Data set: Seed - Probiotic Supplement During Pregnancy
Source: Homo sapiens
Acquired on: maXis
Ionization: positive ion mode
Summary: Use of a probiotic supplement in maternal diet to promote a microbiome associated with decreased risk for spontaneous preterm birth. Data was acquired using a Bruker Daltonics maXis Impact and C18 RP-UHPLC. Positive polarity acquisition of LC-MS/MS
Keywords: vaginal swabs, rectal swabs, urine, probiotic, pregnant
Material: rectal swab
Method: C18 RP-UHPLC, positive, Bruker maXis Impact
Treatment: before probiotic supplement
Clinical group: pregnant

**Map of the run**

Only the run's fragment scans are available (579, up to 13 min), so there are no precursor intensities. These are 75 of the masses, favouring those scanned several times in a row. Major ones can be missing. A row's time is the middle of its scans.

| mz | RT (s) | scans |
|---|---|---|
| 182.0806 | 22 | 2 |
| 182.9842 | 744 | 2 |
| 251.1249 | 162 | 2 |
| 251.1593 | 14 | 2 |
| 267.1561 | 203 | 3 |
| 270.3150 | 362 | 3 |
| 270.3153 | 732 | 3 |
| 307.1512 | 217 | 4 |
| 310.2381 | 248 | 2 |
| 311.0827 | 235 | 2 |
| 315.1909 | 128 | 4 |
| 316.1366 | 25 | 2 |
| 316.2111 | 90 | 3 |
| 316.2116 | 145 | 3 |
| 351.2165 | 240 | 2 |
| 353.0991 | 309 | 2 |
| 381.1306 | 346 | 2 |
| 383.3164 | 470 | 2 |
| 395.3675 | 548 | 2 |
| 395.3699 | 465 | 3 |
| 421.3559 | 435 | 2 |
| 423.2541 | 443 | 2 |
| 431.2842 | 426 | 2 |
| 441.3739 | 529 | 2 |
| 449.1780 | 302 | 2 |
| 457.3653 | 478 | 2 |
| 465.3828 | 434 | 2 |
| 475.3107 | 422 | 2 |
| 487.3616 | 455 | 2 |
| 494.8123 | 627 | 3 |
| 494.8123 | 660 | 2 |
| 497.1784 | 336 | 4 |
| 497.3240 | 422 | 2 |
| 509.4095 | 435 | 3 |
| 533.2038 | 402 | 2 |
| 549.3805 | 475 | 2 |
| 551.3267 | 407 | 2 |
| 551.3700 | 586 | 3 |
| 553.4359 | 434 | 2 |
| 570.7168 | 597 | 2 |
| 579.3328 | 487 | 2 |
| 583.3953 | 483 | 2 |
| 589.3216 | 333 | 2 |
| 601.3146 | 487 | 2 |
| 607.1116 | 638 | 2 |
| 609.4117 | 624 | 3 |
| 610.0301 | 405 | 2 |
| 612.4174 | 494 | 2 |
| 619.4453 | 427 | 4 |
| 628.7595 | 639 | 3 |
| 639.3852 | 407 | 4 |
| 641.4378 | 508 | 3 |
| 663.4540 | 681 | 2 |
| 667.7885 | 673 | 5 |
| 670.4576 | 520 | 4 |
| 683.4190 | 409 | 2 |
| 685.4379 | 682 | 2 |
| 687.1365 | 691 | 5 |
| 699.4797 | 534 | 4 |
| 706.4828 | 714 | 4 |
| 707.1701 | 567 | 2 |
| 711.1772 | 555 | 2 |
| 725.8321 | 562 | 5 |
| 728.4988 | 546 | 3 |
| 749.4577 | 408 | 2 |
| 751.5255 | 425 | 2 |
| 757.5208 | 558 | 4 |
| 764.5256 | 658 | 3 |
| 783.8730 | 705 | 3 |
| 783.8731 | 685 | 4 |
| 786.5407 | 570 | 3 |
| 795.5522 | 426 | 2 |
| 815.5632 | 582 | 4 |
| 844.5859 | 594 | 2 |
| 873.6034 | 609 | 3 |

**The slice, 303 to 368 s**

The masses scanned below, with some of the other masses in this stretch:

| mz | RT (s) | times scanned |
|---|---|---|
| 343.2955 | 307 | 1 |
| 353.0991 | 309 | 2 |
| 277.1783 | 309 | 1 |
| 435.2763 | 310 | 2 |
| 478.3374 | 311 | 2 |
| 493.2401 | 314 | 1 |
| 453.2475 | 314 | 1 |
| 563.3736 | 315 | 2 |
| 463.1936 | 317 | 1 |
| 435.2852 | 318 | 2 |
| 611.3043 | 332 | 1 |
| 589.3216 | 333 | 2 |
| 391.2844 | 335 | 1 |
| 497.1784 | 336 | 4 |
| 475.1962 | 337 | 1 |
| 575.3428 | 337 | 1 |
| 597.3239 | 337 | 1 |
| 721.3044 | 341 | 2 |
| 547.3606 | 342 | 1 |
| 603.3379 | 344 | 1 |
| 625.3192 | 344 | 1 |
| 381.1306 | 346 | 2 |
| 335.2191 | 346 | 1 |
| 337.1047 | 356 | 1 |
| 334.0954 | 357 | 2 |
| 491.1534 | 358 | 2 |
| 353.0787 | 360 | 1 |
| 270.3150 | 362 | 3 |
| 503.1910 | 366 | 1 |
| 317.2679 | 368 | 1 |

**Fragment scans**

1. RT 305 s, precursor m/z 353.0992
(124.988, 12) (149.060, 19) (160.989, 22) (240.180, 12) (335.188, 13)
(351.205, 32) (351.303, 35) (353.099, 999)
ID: Ion formula probably C18H18NaO6+. A better scan would help confirm this.

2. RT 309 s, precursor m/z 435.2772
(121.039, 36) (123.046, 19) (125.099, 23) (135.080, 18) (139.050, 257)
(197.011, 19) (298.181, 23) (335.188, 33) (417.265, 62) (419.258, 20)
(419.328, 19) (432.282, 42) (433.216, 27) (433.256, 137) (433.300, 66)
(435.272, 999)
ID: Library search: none. Tentative formulas, best first: C25H40ClN2O2+ 0.23. Precursor loses H2O to 417.265.

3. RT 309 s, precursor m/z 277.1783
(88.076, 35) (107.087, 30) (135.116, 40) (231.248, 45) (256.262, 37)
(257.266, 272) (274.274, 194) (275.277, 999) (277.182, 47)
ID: Ion formula probably C15H26NaO3+. A better scan would help confirm this. Much of the strong signal is not assigned to this ion.

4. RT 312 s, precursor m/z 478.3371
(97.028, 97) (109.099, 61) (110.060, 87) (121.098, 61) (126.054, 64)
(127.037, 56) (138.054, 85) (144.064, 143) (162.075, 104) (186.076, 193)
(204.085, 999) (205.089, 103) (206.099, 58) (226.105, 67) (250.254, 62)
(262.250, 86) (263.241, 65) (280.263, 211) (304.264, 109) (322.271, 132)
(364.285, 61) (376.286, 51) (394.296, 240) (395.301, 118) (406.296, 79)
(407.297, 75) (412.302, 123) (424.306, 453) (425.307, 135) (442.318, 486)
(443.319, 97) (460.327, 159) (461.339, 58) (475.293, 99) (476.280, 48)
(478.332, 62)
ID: Ion C24H48NO8+, likely [M+H]+ of C24H47NO8; structure open.
Annotated peaks: 97.028 = C5H5O2+; 109.099 = C8H13+; 110.060 = C6H8NO+; 126.054 = C6H8NO2+; 127.037 = C6H7O3+; 138.054 = C7H8NO2+; 144.064 = C6H10NO3+; 162.075 = C6H12NO4+; 186.076 = C8H12NO4+; 204.085 = C8H14NO5+; 206.099 = C8H16NO5+; 226.105 = C11H16NO4+; 250.254 = C17H32N+; 262.250 = C18H32N+; 280.263 = C18H34NO+; 364.285 = C22H38NO3+; 376.286 = C23H38NO3+; 394.296 = C23H40NO4+; 406.296 = C24H40NO4+; 407.297 = C21H43O7+ (loss of C3H5NO); 412.302 = C23H42NO5+; 424.306 = C24H42NO5+ (loss of 3 H2O); 442.318 = C24H44NO6+ (loss of 2 H2O); 460.327 = C24H46NO7+ (loss of H2O); 478.332 = C24H48NO8+ precursor

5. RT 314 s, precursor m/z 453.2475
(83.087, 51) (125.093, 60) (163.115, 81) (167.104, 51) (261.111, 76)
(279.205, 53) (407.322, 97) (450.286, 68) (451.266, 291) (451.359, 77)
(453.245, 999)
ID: Ion formula probably C23H34N4NaO4+. This ion alone may not settle the call.

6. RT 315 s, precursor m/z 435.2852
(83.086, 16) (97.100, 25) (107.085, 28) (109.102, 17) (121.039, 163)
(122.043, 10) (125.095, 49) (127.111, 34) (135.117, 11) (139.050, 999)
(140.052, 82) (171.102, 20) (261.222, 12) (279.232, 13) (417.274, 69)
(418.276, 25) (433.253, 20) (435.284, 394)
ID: Ion C24H39N2O5+, likely [M+H]+ of C24H38N2O5; structure open.
Annotated peaks: 121.039 = C6H5N2O+; 125.095 = C8H13O+; 139.050 = C6H7N2O2+; 417.274 = C24H37N2O4+ (loss of H2O); 435.284 = C24H39N2O5+ precursor
Candidates for C24H38N2O5 [M+H]+, with the chance of each: O=C(O)CCCCCCCCCCCCCCCCC(=O)Nc1ncccc1C(=O)O (in silico): 11%; none of these: 89%

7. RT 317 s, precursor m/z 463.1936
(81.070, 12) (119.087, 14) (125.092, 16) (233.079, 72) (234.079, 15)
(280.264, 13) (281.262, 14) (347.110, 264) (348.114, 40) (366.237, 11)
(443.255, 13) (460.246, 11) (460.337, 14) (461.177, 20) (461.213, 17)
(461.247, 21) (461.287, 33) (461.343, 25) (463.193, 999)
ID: Ion C22H32NaO9+, likely [M+Na]+ of C22H32O9; structure open.
Annotated peaks: 81.070 = C6H9+; 119.087 = C9H11+; 125.092 = C6H14NaO+; 347.110 = C16H20NaO7+; 463.193 = C22H32NaO9+ precursor

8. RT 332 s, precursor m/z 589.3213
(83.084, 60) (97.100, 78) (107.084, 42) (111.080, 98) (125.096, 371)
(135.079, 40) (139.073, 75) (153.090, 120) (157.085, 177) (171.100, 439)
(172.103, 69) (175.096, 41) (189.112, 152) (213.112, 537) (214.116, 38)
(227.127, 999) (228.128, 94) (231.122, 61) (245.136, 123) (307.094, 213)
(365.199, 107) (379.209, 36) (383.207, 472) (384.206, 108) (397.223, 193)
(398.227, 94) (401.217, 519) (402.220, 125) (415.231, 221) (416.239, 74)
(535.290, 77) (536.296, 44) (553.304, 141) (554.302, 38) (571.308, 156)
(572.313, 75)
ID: Ion formula probably C29H49O12+.
Annotated peaks: 83.084 = C6H11+; 97.100 = C7H13+; 107.084 = C8H11+; 111.080 = C7H11O+; 125.096 = C8H13O+; 135.079 = C9H11O+; 153.090 = C9H13O2+; 157.085 = C8H13O3+; 171.100 = C9H15O3+; 175.096 = C8H15O4+; 189.112 = C9H17O4+; 213.112 = C11H17O4+; 227.127 = C12H19O4+; 231.122 = C11H19O5+; 245.136 = C12H21O5+; 307.094 = C19H15O4+; 365.199 = C20H29O6+; 383.207 = C20H31O7+; 397.223 = C21H33O7+; 401.217 = C20H33O8+; 415.231 = C21H35O8+; 535.290 = C29H43O9+ (loss of 3 H2O); 553.304 = C29H45O10+ (loss of 2 H2O); 571.308 = C29H47O11+ (loss of H2O)

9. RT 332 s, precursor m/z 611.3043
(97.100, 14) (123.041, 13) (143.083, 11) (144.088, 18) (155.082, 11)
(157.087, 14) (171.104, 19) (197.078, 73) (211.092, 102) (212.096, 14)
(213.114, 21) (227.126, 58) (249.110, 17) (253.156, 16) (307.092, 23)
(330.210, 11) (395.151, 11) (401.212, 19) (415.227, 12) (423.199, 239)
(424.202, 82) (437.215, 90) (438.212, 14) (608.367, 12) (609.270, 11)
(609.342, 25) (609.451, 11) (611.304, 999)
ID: Ion formula probably C29H48NaO12+.
Annotated peaks: 97.100 = C7H13+; 123.041 = C5H8NaO2+; 211.092 = C9H16NaO4+; 611.304 = C29H48NaO12+ precursor

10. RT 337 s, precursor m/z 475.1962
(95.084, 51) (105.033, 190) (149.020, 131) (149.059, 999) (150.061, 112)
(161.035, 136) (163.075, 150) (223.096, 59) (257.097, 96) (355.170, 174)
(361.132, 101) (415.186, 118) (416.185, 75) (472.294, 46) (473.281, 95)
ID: Ion C25H31O9+, likely [M+H]+ of C25H30O9; structure open. This ion alone may not settle the call.
Annotated peaks: 95.084 = C7H11+; 105.033 = C7H5O+; 149.059 = C9H9O2+; 163.075 = C10H11O2+; 223.096 = C12H15O4+; 257.097 = C19H13O+; 355.170 = C18H27O7+

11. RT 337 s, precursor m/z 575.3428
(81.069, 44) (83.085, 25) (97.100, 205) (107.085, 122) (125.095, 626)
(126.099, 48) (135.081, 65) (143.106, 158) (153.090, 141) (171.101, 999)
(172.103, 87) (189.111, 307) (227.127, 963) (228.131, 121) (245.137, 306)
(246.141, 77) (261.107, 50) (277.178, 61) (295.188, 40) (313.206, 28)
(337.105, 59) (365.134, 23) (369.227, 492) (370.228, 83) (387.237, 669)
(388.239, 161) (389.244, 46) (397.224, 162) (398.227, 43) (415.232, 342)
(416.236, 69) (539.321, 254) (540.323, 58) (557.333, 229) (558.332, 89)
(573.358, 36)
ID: Ion formula probably C29H51O11+.
Annotated peaks: 81.069 = C6H9+; 97.100 = C7H13+; 107.085 = C8H11+; 125.095 = C8H13O+; 135.081 = C9H11O+; 143.106 = C8H15O2+; 153.090 = C9H13O2+; 171.101 = C9H15O3+; 189.111 = C9H17O4+; 227.127 = C12H19O4+; 245.137 = C12H21O5+; 277.178 = C17H25O3+; 369.227 = C20H33O6+; 387.237 = C20H35O7+; 397.224 = C21H33O7+; 415.232 = C21H35O8+; 539.321 = C29H47O9+ (loss of 2 H2O); 557.333 = C29H49O10+ (loss of H2O)

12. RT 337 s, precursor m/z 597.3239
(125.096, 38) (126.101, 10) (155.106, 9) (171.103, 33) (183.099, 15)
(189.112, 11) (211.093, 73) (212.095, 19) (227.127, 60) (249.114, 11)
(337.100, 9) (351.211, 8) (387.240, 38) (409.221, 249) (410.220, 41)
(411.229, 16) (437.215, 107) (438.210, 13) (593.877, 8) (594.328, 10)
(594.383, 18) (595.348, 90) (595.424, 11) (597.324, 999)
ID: Ion formula probably C29H50NaO11+.
Annotated peaks: 125.096 = C8H13O+; 171.103 = C9H15O3+; 189.112 = C9H17O4+; 249.114 = C14H17O4+; 387.240 = C20H35O7+; 411.229 = C20H36NaO7+; 437.215 = C21H34NaO8+; 597.324 = C29H50NaO11+ precursor

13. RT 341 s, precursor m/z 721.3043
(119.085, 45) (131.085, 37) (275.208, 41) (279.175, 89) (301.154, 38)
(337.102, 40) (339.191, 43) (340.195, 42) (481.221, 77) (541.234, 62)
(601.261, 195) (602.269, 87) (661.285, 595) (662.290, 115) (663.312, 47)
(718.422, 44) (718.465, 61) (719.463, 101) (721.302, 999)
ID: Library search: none. No formula scored well. Precursor loses C2H4O2 to 661.285, C6H12O6 to 541.234.

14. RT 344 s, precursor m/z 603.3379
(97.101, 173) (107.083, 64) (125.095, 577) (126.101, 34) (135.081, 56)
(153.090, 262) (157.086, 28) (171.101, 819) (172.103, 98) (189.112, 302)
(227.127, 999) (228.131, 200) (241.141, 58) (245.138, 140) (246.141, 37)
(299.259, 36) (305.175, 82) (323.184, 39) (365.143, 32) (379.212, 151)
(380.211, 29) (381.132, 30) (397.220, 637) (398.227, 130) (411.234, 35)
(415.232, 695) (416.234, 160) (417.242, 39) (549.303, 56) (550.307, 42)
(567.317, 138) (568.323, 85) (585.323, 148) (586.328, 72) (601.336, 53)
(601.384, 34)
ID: Ion formula probably C30H51O12+.
Annotated peaks: 97.101 = C7H13+; 107.083 = C8H11+; 125.095 = C8H13O+; 135.081 = C9H11O+; 153.090 = C9H13O2+; 171.101 = C9H15O3+; 189.112 = C9H17O4+; 227.127 = C12H19O4+; 241.141 = C13H21O4+; 245.138 = C12H21O5+; 305.175 = C18H25O4+; 379.212 = C21H31O6+; 397.220 = C21H33O7+; 415.232 = C21H35O8+; 549.303 = C30H45O9+ (loss of 3 H2O); 567.317 = C30H47O10+ (loss of 2 H2O); 585.323 = C30H49O11+ (loss of H2O)

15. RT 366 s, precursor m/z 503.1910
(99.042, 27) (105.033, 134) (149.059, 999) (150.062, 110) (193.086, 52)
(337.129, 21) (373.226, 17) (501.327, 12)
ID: Composition C26H31O10+; not identified further. Class: Benzene and substituted derivatives.
Annotated peaks: 105.033 = C7H5O+; 149.059 = C9H9O2+; 193.086 = C11H13O3+

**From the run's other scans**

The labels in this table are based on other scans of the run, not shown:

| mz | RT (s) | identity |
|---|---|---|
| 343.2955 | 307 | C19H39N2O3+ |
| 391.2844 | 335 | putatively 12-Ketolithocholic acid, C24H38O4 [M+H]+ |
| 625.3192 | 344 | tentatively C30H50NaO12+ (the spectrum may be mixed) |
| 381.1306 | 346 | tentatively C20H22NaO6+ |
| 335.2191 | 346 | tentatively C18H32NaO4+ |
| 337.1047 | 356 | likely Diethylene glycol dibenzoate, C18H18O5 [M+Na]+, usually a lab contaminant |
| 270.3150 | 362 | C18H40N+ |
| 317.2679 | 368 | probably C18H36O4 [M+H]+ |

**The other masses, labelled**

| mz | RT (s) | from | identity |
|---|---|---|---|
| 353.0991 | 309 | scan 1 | tentatively C18H18NaO6+ |
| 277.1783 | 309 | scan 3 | tentatively C15H26NaO3+ (the spectrum may be mixed) |
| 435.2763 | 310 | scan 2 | unlabelled |
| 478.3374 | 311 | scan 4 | probably C24H47NO8 [M+H]+ |
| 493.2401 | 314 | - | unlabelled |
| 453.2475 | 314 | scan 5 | tentatively C23H34N4NaO4+ |
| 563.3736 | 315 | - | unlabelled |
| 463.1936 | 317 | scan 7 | probably C22H32O9 [M+Na]+ |
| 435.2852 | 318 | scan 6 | probably C24H38N2O5 [M+H]+ |
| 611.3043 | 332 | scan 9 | tentatively C29H48NaO12+ |
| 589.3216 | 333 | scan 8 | tentatively C29H49O12+ |
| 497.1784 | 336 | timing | probably [M+Na]+ of the molecule that gives 475.1962 (C25H30O9) |
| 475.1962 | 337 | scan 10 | probably C25H30O9 [M+H]+ |
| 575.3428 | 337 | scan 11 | tentatively C29H51O11+ |
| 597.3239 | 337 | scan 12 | tentatively C29H50NaO11+ |
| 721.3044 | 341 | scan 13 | unlabelled |
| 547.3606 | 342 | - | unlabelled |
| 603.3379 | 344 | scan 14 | tentatively C30H51O12+ |
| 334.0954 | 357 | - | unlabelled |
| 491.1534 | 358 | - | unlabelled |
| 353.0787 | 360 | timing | probably [M+K]+ of the molecule that gives 337.1047 (likely Diethylene glycol dibenzoate), usually a lab contaminant |
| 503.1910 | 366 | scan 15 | C26H31O10+ |

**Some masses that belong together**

- At 337 s, 2 masses probably come from one molecule, C25H30O9: 475.1962 [M+H]+ and 497.1784 [M+Na]+.
- At 356 s, 2 masses probably come from one molecule, likely Diethylene glycol dibenzoate (C18H18O5), usually a lab contaminant: 337.1047 [M+Na]+ and 353.0787 [M+K]+.